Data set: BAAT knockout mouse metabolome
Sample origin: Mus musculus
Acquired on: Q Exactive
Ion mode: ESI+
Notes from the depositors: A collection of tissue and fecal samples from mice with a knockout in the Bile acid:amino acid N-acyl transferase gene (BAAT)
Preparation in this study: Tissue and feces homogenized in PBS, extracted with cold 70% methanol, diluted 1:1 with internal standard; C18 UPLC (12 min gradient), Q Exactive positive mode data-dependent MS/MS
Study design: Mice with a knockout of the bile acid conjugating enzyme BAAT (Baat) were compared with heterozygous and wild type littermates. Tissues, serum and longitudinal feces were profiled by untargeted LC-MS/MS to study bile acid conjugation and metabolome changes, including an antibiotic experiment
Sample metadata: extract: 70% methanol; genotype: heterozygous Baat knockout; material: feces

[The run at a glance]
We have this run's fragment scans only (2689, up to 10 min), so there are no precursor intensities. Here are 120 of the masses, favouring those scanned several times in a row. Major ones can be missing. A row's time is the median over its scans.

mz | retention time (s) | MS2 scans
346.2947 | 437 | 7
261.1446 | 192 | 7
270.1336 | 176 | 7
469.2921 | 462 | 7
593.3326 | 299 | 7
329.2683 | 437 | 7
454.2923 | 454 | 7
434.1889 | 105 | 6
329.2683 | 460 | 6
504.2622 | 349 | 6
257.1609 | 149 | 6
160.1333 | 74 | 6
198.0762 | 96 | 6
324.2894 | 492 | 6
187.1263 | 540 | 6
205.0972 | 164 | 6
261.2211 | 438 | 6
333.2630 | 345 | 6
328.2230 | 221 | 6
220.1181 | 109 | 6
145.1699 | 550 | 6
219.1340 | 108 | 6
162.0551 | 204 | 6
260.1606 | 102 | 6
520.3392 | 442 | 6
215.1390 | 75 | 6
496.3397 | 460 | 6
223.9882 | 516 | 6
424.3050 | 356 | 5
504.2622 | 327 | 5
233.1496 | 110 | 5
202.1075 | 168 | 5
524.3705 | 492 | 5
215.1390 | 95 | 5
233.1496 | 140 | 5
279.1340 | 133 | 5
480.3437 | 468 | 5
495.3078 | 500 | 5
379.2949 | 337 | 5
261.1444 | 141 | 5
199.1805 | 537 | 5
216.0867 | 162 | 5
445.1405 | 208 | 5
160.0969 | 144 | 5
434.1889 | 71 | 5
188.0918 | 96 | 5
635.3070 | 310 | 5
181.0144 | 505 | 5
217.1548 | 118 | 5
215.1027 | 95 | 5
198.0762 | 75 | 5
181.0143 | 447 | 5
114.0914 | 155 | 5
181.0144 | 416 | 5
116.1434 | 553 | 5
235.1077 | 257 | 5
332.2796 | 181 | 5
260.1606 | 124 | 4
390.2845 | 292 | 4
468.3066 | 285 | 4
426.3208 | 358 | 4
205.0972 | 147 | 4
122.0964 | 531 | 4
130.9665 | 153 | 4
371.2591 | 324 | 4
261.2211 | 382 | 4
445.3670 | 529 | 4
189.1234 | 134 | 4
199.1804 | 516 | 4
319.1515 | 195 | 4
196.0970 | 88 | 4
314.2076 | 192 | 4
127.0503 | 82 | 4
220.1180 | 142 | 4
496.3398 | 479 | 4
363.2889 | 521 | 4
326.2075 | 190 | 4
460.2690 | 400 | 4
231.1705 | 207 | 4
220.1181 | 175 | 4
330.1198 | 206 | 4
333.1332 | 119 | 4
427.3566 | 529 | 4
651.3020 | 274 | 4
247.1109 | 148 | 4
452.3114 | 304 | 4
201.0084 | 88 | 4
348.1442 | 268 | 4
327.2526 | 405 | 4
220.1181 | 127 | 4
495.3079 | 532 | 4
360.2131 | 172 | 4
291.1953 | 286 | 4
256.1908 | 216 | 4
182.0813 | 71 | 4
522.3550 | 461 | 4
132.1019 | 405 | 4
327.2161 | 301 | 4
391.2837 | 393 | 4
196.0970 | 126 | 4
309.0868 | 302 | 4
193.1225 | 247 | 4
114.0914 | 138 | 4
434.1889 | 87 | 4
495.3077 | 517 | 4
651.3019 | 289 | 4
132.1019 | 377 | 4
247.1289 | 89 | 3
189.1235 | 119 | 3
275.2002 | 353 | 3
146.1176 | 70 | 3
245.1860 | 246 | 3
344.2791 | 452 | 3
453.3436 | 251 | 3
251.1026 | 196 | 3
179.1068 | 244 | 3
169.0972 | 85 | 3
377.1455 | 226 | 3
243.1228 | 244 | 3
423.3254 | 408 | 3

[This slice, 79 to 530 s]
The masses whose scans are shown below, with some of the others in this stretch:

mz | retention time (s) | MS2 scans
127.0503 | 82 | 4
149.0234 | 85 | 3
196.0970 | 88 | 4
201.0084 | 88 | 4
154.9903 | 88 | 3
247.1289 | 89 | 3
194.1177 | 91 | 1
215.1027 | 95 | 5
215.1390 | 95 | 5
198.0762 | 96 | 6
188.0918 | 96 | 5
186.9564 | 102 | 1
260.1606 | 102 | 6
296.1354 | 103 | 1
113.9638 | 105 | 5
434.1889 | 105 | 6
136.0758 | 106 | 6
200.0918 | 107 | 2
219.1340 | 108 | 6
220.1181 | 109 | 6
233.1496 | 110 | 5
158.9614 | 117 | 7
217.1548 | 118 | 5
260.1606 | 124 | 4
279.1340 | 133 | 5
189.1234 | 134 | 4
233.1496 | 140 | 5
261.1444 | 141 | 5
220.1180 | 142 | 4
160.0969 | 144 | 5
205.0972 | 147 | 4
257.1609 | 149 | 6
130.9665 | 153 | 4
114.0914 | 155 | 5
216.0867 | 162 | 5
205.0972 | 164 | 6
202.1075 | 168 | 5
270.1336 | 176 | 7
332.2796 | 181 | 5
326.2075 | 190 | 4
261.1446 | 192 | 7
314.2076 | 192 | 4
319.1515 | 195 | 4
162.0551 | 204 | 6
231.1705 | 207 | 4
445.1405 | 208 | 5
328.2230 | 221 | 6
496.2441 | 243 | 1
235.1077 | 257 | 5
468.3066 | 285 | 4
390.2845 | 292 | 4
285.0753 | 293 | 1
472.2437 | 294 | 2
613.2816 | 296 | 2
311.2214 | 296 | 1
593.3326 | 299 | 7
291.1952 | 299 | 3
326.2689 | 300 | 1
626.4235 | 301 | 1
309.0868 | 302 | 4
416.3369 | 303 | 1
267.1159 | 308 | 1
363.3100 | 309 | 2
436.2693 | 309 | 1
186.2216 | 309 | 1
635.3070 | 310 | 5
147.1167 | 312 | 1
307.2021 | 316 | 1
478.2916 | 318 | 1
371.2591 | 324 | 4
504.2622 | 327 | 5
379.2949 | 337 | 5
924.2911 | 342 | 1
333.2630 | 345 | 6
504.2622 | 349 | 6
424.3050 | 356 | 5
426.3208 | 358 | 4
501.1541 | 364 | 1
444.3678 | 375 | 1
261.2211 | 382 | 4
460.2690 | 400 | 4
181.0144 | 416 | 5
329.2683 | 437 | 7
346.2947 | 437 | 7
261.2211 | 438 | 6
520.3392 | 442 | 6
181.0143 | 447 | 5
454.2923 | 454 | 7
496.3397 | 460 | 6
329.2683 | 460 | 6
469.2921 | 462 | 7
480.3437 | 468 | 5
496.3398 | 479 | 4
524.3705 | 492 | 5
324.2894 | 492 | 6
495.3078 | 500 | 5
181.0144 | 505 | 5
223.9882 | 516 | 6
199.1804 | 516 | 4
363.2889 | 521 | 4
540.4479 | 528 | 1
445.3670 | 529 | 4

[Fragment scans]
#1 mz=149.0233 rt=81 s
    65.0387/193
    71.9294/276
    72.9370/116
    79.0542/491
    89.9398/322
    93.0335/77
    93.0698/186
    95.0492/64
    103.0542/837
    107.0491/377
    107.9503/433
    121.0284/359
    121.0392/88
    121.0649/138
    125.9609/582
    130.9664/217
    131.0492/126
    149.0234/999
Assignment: Likely inorganic or metal-containing ion.

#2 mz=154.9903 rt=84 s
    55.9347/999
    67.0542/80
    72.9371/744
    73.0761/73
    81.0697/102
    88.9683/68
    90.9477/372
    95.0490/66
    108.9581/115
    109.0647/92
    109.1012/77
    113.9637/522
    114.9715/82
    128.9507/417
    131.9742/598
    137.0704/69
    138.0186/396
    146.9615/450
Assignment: Likely inorganic or metal-containing ion.

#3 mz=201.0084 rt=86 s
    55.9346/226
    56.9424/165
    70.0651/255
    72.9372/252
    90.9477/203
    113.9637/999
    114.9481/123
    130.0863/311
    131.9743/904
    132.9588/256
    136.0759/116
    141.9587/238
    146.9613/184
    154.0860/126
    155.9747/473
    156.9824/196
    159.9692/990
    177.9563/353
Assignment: Likely inorganic or metal-containing ion.

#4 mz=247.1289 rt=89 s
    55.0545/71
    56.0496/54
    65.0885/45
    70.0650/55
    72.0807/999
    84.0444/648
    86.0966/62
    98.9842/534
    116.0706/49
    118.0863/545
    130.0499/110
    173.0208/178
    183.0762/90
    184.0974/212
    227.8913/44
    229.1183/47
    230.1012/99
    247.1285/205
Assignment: [M+H]+ of C10H18N2O5; best candidate, uncertain: gamma-glutamylvaline, CC(C)C(NC(=O)CCC(N)C(=O)O)C(=O)O. Likely class: Carboxylic acids and derivatives.
Annotated peaks:
247.1285 precursor
229.1183 C10H17N2O4+ (loss of H2O)
184.0974 C9H14NO3+ (loss of CH5NO2)
183.0762 C8H11N2O3+
130.0499 C5H8NO3+
118.0863 C5H12NO2+
116.0706 C5H10NO2+
86.0966 C5H12N+
84.0444 C4H6NO+
72.0807 C4H10N+
70.0650 C4H8N+
56.0496 C3H6N+
55.0545 C4H7+
Possible structures for C10H18N2O5 [M+H]+ (probability):
gamma-glutamylvaline, CC(C)C(NC(=O)CCC(N)C(=O)O)C(=O)O 0.68
2-amino-5-[[(1S)-1-carboxybutyl]amino]-5-oxopentanoic acid, CCCC(NC(=O)CCC(N)C(=O)O)C(=O)O 0.04
none of these 0.28

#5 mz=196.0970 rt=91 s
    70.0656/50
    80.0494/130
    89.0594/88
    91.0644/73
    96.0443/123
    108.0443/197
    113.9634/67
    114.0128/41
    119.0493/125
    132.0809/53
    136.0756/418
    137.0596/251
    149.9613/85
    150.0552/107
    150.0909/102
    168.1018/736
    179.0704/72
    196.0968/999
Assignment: Ion C10H14NO3+, likely [M+H]+ of C10H13NO3; structure open. Likely class: Carboxylic acids and derivatives.
Annotated peaks:
196.0968 precursor
179.0704 C10H11O3+ (loss of NH3)
168.1018 C9H14NO2+ (loss of CO)
150.0909 C9H12NO+ (loss of CH2O2)
150.0552 C8H8NO2+ (loss of C2H6O)
137.0596 C8H9O2+ (loss of C2H5NO)
136.0756 C8H10NO+ (loss of C2H4O2)
132.0809 C9H10N+ (loss of CH2O2 + H2O)
119.0493 C8H7O+ (loss of C2H7NO2)
108.0443 C6H6NO+ (loss of C4H8O2)
96.0443 C5H6NO+
89.0594 C4H9O2+
80.0494 C5H6N+
70.0656 C4H8N+
Possible structures for C10H13NO3 [M+H]+ (probability):
Tyrosine methyl ester, COC(=O)C(N)Cc1ccc(O)cc1 0.42
none of these 0.58

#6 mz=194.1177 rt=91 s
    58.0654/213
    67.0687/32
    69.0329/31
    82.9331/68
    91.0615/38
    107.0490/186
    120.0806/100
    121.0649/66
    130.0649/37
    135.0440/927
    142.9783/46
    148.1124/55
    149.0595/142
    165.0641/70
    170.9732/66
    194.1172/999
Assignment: [M]+ of C11H16NO2; best candidate, uncertain: (4-carboxyphenyl)methyl-trimethylazanium, C[N+](C)(C)Cc1ccc(C(=O)O)cc1.
Annotated peaks:
194.1172 precursor
149.0595 C9H9O2+ (loss of C2H7N)
148.1124 C10H14N+ (loss of CH2O2)
135.0440 C8H7O2+ (loss of C3H9N)
121.0649 C8H9O+ (loss of C3H7NO)
120.0806 C8H10N+ (loss of C3H6O2)
107.0490 C7H7O+ (loss of C4H9NO)
58.0654 C3H8N+
Possible structures for C11H16NO2 [M]+ (probability):
(4-carboxyphenyl)methyl-trimethylazanium, C[N+](C)(C)Cc1ccc(C(=O)O)cc1 0.54
(3-carboxyphenyl)methyl-trimethylazanium, C[N+](C)(C)Cc1cccc(C(=O)O)c1 0.06
none of these 0.40

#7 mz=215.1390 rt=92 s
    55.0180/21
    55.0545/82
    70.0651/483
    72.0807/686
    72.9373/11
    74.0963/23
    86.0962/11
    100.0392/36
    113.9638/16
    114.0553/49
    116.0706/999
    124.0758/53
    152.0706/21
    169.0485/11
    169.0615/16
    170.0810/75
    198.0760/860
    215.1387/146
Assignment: Ion C10H19N2O3+, likely [M+H]+ of C10H18N2O3; structure open. Likely class: Carboxylic acids and derivatives.
Annotated peaks:
215.1387 precursor
170.0810 C8H12NO3+ (loss of C2H7N)
124.0758 C7H10NO+ (loss of C3H9NO2)
116.0706 C5H10NO2+ (loss of C5H9NO)
114.0553 C5H8NO2+
72.0807 C4H10N+
70.0651 C4H8N+
55.0545 C4H7+
Possible structures for C10H18N2O3 [M+H]+ (probability):
Valylproline, CC(C)C(N)C(=O)N1CCCC1C(=O)O 0.26
none of these 0.74

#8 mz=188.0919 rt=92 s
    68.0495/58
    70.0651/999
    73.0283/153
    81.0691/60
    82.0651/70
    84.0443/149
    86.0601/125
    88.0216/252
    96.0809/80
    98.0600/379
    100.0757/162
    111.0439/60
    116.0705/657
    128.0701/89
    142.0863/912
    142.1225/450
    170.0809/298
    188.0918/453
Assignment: Ion formula C8H14NO4+; adduct and structure open. Likely class: Carboxylic acids and derivatives.
Annotated peaks:
188.0918 precursor
170.0809 C8H12NO3+ (loss of H2O)
142.0863 C7H12NO2+ (loss of CH2O2)
128.0701 C6H10NO2+ (loss of C2H4O2)
116.0705 C5H10NO2+ (loss of C3H4O2)
111.0439 C6H7O2+ (loss of C2H7NO2)
100.0757 C5H10NO+ (loss of C3H4O3)
98.0600 C5H8NO+ (loss of C3H6O3)
96.0809 C6H10N+ (loss of C2H4O4)
86.0601 C4H8NO+
84.0443 C4H6NO+
82.0651 C5H8N+
81.0691 C6H9+
73.0283 C3H5O2+
70.0651 C4H8N+
68.0495 C4H6N+

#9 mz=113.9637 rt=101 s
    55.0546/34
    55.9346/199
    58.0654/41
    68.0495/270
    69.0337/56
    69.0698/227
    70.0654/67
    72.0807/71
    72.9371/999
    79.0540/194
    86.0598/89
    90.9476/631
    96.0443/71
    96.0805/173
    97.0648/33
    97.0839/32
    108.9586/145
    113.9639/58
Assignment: Reads as iron adduct ion (FeC2H4NO+).

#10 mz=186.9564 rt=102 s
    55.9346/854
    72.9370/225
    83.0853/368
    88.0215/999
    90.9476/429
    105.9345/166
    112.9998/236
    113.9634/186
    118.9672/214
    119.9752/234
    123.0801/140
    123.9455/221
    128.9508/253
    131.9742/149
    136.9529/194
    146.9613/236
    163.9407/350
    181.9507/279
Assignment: Likely inorganic or metal-containing ion.

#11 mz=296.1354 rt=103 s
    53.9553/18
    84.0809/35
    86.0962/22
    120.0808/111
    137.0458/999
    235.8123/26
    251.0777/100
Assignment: Ion C12H18N5O4+, likely [M+H]+ of C12H17N5O4; structure open.
Annotated peaks:
251.0777 C10H11N4O4+ (loss of C2H7N)
137.0458 C5H5N4O+
120.0808 C8H10N+

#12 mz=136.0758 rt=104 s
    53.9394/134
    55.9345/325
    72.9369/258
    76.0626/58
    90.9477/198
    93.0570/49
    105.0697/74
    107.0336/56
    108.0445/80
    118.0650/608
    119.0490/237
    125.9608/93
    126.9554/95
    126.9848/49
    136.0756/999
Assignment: Ion formula C8H10NO+; adduct and structure open.

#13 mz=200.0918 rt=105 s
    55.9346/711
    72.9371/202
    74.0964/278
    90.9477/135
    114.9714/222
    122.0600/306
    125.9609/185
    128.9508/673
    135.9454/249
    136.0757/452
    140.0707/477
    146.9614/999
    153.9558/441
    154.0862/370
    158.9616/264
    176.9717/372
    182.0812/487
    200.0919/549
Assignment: Ion formula C9H14NO4+; adduct and structure open. This scan alone may not settle the call. Much of the strong signal is not assigned to this ion.

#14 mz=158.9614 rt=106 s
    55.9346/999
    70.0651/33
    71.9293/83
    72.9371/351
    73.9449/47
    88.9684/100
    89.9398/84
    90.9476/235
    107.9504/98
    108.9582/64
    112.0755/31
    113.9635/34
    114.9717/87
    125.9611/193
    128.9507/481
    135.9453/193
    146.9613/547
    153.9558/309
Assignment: Likely salt cluster ion.

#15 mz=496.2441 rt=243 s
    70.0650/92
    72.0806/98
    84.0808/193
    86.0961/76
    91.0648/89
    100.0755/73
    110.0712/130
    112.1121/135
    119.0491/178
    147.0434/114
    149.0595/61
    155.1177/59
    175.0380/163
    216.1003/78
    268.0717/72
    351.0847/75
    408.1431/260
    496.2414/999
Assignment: Ion C27H34N3O6+, likely [M+H]+ of C27H33N3O6; structure open.
Annotated peaks:
496.2414 precursor
408.1431 C23H22NO6+ (loss of C4H12N2)
351.0847 C18H13N3O5+•
268.0717 C14H10N3O3+
175.0380 C10H7O3+
155.1177 C8H15N2O+
149.0595 C9H9O2+
147.0434 C9H7O2+
119.0491 C8H7O+
112.1121 C7H14N+
110.0712 C5H8N3+
100.0755 C5H10NO+
86.0961 C5H12N+
84.0808 C5H10N+
72.0806 C4H10N+
70.0650 C4H8N+

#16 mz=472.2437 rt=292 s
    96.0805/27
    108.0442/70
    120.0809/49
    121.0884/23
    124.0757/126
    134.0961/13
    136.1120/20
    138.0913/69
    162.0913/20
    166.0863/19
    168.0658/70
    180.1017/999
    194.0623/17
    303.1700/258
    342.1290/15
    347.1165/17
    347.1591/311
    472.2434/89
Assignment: Ion formula probably C25H34N3O6+. Another ion of the same compound would help confirm this.
Annotated peaks:
472.2434 precursor
347.1591 C18H23N2O5+
303.1700 C17H23N2O3+
180.1017 C10H14NO2+
168.0658 C8H10NO3+
138.0913 C8H12NO+
124.0757 C7H10NO+
120.0809 C8H10N+
108.0442 C6H6NO+

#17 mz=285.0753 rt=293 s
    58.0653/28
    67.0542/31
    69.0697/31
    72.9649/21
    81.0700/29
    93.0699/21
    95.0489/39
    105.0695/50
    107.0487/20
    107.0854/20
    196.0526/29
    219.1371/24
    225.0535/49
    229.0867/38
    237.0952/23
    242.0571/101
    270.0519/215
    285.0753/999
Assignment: Ion C16H13O5+, likely [M+H]+ of C16H12O5; structure open.
Annotated peaks:
285.0753 precursor
270.0519 C15H10O5+•
242.0571 C14H10O4+•
229.0867 C14H13O3+ (loss of C2O2)
196.0526 C13H8O2+•
107.0487 C7H7O+
105.0695 C8H9+
95.0489 C6H7O+
67.0542 C5H7+

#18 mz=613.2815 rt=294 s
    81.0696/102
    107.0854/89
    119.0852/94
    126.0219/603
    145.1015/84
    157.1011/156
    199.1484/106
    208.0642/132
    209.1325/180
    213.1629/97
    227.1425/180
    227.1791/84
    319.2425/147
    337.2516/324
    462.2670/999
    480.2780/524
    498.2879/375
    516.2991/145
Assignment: Ion formula C26H49N2O10S2+; adduct and structure open. Likely class: Steroids and steroid derivatives.
Annotated peaks:
516.2991 C26H46NO7S+ (loss of H3NO3S)
319.2425 C24H31+
227.1791 C17H23+
227.1425 C16H19O+
213.1629 C16H21+
208.0642 C7H14NO4S+
199.1484 C15H19+
157.1011 C12H13+
145.1015 C11H13+
126.0219 C2H8NO3S+
119.0852 C9H11+
107.0854 C8H11+
81.0696 C6H9+

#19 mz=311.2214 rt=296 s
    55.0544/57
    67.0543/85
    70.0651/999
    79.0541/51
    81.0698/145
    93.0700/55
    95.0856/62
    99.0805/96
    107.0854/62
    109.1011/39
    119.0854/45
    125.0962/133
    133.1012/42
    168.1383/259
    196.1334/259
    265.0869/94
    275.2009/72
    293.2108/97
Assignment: By mass alone: 125.0962 C8H13O+, 107.0854 C8H11+, 99.0805 C6H11O+, 95.0856 C7H11+, 93.0700 C7H9+, 81.0698 C6H9+, 79.0541 C6H7+, 70.0651 C4H8N+, 67.0543 C5H7+, 55.0544 C4H7+. No formula scored well. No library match.

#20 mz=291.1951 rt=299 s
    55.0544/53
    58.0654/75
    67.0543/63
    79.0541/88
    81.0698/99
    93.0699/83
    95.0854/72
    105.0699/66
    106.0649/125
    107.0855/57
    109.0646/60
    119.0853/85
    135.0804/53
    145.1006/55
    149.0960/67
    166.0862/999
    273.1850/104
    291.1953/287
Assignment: Ion formula C18H27O3+; adduct and structure open. Much of the strong signal is not assigned to this ion.

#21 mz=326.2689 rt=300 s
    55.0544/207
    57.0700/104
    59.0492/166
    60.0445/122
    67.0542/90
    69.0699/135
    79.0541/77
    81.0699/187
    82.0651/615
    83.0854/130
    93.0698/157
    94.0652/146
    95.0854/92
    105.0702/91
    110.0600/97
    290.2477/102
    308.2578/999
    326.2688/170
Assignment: A weak lead: SPB 19:3;O3, C19H35NO3, [M+H]+.
Annotated peaks:
326.2688 precursor
308.2578 C19H34NO2+ (loss of H2O)
290.2477 C19H32NO+ (loss of 2 H2O)
110.0600 C6H8NO+
105.0702 C8H9+
95.0854 C7H11+
94.0652 C6H8N+
93.0698 C7H9+
83.0854 C6H11+
82.0651 C5H8N+
81.0699 C6H9+
79.0541 C6H7+
69.0699 C5H9+
67.0542 C5H7+
60.0445 C2H6NO+
59.0492 C3H7O+
57.0700 C4H9+
55.0544 C4H7+

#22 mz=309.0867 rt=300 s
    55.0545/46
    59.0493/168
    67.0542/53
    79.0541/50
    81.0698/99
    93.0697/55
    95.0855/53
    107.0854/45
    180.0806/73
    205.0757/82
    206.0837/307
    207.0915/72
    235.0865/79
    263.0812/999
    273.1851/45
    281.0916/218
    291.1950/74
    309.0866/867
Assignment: Likely Flazin, O=C(O)c1cc2c([nH]c3ccccc32)c(-c2ccc(CO)o2)n1 (C17H12N2O4, [M+H]+). Likely class: Harmala alkaloids.
Annotated peaks:
309.0866 precursor
281.0916 C16H13N2O3+ (loss of CO)
263.0812 C16H11N2O2+ (loss of CH2O2)
235.0865 C15H11N2O+ (loss of C2H2O3)
207.0915 C14H11N2+
206.0837 C14H10N2+•
205.0757 C14H9N2+
180.0806 C13H10N+
79.0541 C6H7+
67.0542 C5H7+
Possible structures for C17H12N2O4 [M+H]+ (probability):
Flazin, O=C(O)c1cc2c([nH]c3ccccc32)c(-c2ccc(CO)o2)n1 0.72
none of these 0.28

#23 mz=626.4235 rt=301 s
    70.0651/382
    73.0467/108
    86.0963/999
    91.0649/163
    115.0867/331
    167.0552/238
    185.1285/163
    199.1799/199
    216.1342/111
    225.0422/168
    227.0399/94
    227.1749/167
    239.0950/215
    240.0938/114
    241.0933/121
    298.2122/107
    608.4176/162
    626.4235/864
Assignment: Ion C30H56N7O7+, likely [M+H]+ of C30H55N7O7; structure open. Likely class: Carboxylic acids and derivatives.
Annotated peaks:
626.4235 precursor
298.2122 C15H28N3O3+
241.0933 C9H13N4O4+
240.0938 C5H14N5O6+
227.1749 C12H23N2O2+
225.0422 C13H7NO3+•
216.1342 C9H18N3O3+
199.1799 C11H23N2O+
185.1285 C9H17N2O2+
167.0552 C5H11O6+
115.0867 C5H11N2O+
86.0963 C5H12N+
70.0651 C4H8N+

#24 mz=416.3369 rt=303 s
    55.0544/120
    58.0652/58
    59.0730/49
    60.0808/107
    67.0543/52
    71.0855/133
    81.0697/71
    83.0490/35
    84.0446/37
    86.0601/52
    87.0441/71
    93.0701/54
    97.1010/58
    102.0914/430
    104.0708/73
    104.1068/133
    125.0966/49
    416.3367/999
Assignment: Ion formula probably C23H46NO5+.
Annotated peaks:
416.3367 precursor
125.0966 C8H13O+
104.1068 C5H14NO+
104.0708 C4H10NO2+
102.0914 C5H12NO+
97.1010 C7H13+
93.0701 C7H9+
87.0441 C4H7O2+
86.0601 C4H8NO+
84.0446 C4H6NO+
83.0490 C5H7O+
81.0697 C6H9+
71.0855 C5H11+
67.0543 C5H7+
60.0808 C3H10N+
58.0652 C3H8N+
55.0544 C4H7+

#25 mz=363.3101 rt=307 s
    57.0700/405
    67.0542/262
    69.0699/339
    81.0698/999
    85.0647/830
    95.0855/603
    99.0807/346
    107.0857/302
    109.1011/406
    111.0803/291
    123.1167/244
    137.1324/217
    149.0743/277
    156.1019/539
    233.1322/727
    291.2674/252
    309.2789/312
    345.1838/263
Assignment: Ion formula probably C20H43O5+.
Annotated peaks:
309.2789 C20H37O2+ (loss of 3 H2O)
291.2674 C20H35O+
137.1324 C10H17+
123.1167 C9H15+
111.0803 C7H11O+
109.1011 C8H13+
107.0857 C8H11+
99.0807 C6H11O+
95.0855 C7H11+
85.0647 C5H9O+
81.0698 C6H9+
69.0699 C5H9+
67.0542 C5H7+
57.0700 C4H9+

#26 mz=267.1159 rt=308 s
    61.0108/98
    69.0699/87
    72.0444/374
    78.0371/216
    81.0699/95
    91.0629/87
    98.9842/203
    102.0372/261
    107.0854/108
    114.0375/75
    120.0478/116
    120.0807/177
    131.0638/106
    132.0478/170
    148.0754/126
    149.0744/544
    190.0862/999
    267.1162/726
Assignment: Likely 3-[(2-phenylacetyl)amino]-N-(2-sulfanylethyl)propanamide, O=C(CCNC(=O)Cc1ccccc1)NCCS (C13H18N2O2S, [M+H]+).
Annotated peaks:
267.1162 precursor
190.0862 C11H12NO2+ (piece *C(=O)CCNC(=O)Cc1ccccc1)
149.0744 C5H13N2OS+ (piece *NCCC(=O)NCCS)
148.0754 C9H10NO+ (piece *CNC(=O)Cc1ccccc1)
132.0478 C5H10NOS+ (piece *CCC(=O)NCCS)
131.0638 C5H11N2S+
120.0807 C8H10N+
120.0478 C4H10NOS+ (piece *CC(=O)NCCS)
114.0375 C5H8NS+
107.0854 C8H11+
102.0372 C4H8NS+
81.0699 C6H9+
78.0371 C2H8NS+
72.0444 C3H6NO+
69.0699 C5H9+
61.0108 C2H5S+
Possible structures for C13H18N2O2S [M+H]+ (probability):
3-[(2-phenylacetyl)amino]-N-(2-sulfanylethyl)propanamide, O=C(CCNC(=O)Cc1ccccc1)NCCS 0.72
none of these 0.28

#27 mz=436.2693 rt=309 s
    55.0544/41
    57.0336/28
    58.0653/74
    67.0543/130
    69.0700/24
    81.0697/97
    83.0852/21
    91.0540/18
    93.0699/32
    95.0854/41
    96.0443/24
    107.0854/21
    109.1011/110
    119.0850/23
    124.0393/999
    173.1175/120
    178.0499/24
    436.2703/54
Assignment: Formula candidates: C24H38NO6+, score 0.90. If C24H38NO6+: peaks explained: 173.1175 C9H17O3+, 109.1011 C8H13+, 95.0854 C7H11+, 81.0697 C6H9+, 67.0543 C5H7+, 55.0544 C4H7+. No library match.

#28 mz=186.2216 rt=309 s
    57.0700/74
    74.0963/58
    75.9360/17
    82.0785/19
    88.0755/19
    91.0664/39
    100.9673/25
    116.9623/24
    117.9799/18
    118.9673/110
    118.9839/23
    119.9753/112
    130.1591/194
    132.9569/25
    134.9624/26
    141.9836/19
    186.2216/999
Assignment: Ion formula C12H28N+; adduct and structure open.

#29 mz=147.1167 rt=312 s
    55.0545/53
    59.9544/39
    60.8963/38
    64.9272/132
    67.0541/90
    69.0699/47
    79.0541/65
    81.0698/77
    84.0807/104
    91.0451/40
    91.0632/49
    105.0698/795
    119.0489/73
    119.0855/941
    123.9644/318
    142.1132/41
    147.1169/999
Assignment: Precursor loses C2H4 to 119.0855, C3H6 to 105.0698. By mass alone: 119.0855 C9H11+, 105.0698 C8H9+, 81.0698 C6H9+, 79.0541 C6H7+, 67.0541 C5H7+, 55.0545 C4H7+. No formula scored well. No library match.

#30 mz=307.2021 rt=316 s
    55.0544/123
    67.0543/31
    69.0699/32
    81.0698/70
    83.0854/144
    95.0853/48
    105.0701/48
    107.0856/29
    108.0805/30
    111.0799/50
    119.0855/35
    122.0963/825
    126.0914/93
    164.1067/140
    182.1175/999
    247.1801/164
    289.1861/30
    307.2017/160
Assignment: Ion formula probably C17H27N2O3+.
Annotated peaks:
307.2017 precursor
247.1801 C15H23N2O+ (loss of C2H4O2)
182.1175 C10H16NO2+
164.1067 C10H14NO+
126.0914 C7H12NO+
122.0963 C8H12N+
111.0799 C7H11O+
105.0701 C8H9+
95.0853 C7H11+
83.0854 C6H11+
81.0698 C6H9+
55.0544 C4H7+

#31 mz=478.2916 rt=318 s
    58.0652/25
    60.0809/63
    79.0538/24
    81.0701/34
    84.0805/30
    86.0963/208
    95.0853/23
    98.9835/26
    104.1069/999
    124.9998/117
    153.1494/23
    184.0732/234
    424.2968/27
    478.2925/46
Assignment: Ion C23H45NO7P+, likely [M+H]+ of C23H44NO7P; structure open. Likely class: Glycerophospholipids.
Annotated peaks:
478.2925 precursor
184.0732 C5H15NO4P+
124.9998 C2H6O4P+
104.1069 C5H14NO+
86.0963 C5H12N+
60.0809 C3H10N+

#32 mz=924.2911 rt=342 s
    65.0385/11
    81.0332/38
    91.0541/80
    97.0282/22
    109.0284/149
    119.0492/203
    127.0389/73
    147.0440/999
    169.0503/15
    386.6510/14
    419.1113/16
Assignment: Ion C45H50NO20+, likely [M+NH4]+ of C45H46O20; structure open. Likely class: Carboxylic acids and derivatives.
Annotated peaks:
147.0440 C9H7O2+
127.0389 C6H7O3+
119.0492 C8H7O+
109.0284 C6H5O2+
91.0541 C7H7+
Possible structures for C45H46O20 [M+NH4]+ (probability):
CC(=O)OCC1OC(OC2(COC(=O)C=Cc3ccc(O)cc3)OC(COC(=O)C=Cc3ccc(O)cc3)C(O)C2OC(=O)C=Cc2ccc(O)cc2)C(OC(C)=O)C(O)C1OC(C)=O (in silico) 0.20
none of these 0.80

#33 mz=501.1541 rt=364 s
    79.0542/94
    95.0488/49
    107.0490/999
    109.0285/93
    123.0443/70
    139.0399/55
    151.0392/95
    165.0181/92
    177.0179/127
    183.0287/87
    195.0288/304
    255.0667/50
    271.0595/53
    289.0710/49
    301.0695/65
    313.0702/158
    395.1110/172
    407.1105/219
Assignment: Ion C29H25O8+, likely [M+H]+ of C29H24O8; structure open.
Annotated peaks:
395.1110 C22H19O7+
313.0702 C17H13O6+
301.0695 C16H13O6+
289.0710 C15H13O6+
271.0595 C15H11O5+
195.0288 C9H7O5+
183.0287 C8H7O5+
177.0179 C9H5O4+
165.0181 C8H5O4+
151.0392 C8H7O3+
139.0399 C7H7O3+
123.0443 C7H7O2+
109.0285 C6H5O2+
107.0490 C7H7O+
95.0488 C6H7O+
79.0542 C6H7+
Possible structures for C29H24O8 [M+H]+ (probability):
gericudranin D, O=C1c2c(O)c(Cc3ccc(O)cc3)c(O)c(Cc3ccc(O)cc3)c2OC(c2ccc(O)cc2)C1O 0.13
none of these 0.87

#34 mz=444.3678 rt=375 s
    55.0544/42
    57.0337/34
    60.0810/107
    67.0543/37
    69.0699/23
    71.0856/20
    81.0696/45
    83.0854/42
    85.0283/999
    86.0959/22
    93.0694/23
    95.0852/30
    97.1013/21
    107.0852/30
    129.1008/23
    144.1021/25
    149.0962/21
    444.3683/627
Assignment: [M+H]+ of CAR 18:0;O, C25H49NO5 (rule-based lipid annotation).
Annotated peaks:
444.3683 precursor
85.0283 C4H5O2+
83.0854 C6H11+
81.0696 C6H9+
60.0810 C3H10N+
55.0544 C4H7+

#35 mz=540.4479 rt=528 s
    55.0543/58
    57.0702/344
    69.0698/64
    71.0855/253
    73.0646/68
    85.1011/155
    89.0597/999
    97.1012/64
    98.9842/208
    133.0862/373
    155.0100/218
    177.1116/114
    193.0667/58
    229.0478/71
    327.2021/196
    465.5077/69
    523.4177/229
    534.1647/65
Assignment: Ion C28H62NO8+, likely [M+NH4]+ of C28H58O8; structure open. Likely class: Organooxygen compounds.
Annotated peaks:
327.2021 C14H31O8+
97.1012 C7H13+
85.1011 C6H13+
73.0646 C4H9O+
71.0855 C5H11+
69.0698 C5H9+
57.0702 C4H9+
55.0543 C4H7+
Possible structures for C28H58O8 [M+NH4]+ (probability):
CCCCCCCCCCCCCCOCCOCCOCCOCCOCCOCCOCCO 0.53
none of these 0.47

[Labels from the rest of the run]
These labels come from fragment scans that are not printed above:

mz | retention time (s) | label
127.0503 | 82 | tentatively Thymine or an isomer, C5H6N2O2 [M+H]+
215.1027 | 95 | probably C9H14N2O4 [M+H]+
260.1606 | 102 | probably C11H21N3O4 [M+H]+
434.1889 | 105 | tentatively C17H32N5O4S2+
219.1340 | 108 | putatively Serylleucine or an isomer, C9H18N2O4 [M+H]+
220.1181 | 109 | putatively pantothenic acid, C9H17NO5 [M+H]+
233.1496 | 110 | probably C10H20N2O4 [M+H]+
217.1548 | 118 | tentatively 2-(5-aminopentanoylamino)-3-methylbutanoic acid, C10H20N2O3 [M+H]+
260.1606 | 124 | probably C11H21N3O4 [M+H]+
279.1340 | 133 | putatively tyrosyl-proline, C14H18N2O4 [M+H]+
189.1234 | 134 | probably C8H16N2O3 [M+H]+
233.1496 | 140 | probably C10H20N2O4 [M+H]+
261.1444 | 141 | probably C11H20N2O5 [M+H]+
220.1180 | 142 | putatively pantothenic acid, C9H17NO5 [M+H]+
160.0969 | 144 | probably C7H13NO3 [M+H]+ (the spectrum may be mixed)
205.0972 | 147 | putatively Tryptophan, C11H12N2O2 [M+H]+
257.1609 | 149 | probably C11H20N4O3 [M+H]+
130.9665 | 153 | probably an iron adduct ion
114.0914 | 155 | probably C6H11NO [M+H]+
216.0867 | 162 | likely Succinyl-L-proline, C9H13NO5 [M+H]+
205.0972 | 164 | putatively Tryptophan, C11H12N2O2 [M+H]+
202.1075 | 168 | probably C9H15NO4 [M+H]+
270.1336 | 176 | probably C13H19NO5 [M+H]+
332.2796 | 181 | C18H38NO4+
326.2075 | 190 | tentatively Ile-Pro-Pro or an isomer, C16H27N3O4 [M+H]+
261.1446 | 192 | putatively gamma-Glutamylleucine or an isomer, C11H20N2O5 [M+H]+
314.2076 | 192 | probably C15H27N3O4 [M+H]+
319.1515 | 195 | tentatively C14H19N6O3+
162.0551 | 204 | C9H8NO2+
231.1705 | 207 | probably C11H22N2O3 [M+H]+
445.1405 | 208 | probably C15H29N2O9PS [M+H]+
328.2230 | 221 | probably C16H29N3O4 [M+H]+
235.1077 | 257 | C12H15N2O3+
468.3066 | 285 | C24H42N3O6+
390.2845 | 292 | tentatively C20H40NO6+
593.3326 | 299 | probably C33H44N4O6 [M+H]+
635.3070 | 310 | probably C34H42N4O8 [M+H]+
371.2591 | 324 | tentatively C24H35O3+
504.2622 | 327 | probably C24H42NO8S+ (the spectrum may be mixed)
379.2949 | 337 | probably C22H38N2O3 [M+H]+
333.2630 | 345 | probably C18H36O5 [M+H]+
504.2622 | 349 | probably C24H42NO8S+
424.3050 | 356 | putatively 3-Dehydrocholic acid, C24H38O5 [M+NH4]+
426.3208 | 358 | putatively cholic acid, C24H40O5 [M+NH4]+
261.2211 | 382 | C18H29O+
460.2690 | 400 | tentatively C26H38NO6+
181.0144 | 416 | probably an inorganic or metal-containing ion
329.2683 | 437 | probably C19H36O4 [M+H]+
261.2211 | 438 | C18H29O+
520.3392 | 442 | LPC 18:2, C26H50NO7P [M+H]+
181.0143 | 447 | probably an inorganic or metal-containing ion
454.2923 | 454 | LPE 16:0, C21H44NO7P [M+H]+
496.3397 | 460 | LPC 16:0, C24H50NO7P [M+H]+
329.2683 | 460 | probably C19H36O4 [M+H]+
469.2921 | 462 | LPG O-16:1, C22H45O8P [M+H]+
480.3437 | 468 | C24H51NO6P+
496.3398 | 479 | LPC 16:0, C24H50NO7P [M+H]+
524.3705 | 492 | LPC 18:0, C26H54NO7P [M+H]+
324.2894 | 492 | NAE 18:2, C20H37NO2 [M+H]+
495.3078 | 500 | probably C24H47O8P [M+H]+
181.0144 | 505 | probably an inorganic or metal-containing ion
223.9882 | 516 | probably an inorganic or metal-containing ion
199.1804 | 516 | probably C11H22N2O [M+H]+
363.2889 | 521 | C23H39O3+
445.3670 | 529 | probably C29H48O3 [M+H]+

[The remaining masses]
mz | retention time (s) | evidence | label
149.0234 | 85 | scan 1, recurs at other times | probably an inorganic or metal-containing ion (perhaps background, or a peak's tail)
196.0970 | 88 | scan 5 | probably C10H13NO3 [M+H]+
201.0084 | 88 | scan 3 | probably an inorganic or metal-containing ion
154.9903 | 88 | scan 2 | probably an inorganic or metal-containing ion
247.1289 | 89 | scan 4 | tentatively gamma-glutamylvaline, C10H18N2O5 [M+H]+
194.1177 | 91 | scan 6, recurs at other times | tentatively (4-carboxyphenyl)methyl-trimethylazanium, C11H16NO2 [M]+, usually a lab contaminant (perhaps background, or a peak's tail)
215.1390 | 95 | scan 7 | probably C10H18N2O3 [M+H]+
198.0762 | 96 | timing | probably [M+H-NH3]+ of the molecule that gives 215.1027 (C9H14N2O4)
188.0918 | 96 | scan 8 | C8H14NO4+
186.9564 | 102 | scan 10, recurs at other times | probably an inorganic or metal-containing ion (perhaps background, or a peak's tail)
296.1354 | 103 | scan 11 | probably C12H17N5O4 [M+H]+
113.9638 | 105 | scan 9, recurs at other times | probably an iron adduct ion (perhaps background, or a peak's tail)
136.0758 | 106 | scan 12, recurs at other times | probably C8H10NO+ (perhaps background, or a peak's tail)
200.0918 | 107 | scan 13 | probably C9H14NO4+ (the spectrum may be mixed)
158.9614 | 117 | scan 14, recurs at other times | probably a salt cluster ion (perhaps background, or a peak's tail)
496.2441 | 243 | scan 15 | probably C27H33N3O6 [M+H]+
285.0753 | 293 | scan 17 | probably C16H12O5 [M+H]+
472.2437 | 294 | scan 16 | tentatively C25H34N3O6+
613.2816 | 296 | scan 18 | C26H49N2O10S2+
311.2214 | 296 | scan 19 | unlabelled
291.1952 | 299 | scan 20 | probably C18H27O3+ (the spectrum may be mixed)
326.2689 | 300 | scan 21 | tentatively SPB 19:3;O3, C19H35NO3 [M+H]+
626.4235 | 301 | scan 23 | probably C30H55N7O7 [M+H]+
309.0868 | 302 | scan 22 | likely Flazin, C17H12N2O4 [M+H]+
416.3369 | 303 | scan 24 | tentatively C23H46NO5+
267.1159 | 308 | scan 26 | likely 3-[(2-phenylacetyl)amino]-N-(2-sulfanylethyl)propanamide, C13H18N2O2S [M+H]+
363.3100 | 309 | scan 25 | tentatively C20H43O5+
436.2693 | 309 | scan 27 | unlabelled
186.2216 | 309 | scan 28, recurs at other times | probably C12H28N+ (perhaps background, or a peak's tail)
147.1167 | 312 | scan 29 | unlabelled
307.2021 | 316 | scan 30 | tentatively C17H27N2O3+
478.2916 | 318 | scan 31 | probably C23H44NO7P [M+H]+
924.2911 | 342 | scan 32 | probably C45H46O20 [M+NH4]+
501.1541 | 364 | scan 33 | probably C29H24O8 [M+H]+
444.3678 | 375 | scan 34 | CAR 18:0;O, C25H49NO5 [M+H]+
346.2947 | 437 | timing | probably [M+NH4]+ of the molecule that gives 329.2683 (C19H36O4)
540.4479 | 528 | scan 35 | probably C28H58O8 [M+NH4]+

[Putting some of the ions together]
- At 95 s, 2 masses probably come from one molecule, C9H14N2O4: 215.1027 [M+H]+ and 198.0762 [M+H-NH3]+.
- At 437 s, 2 masses probably come from one molecule, C19H36O4: 329.2683 [M+H]+ and 346.2947 [M+NH4]+.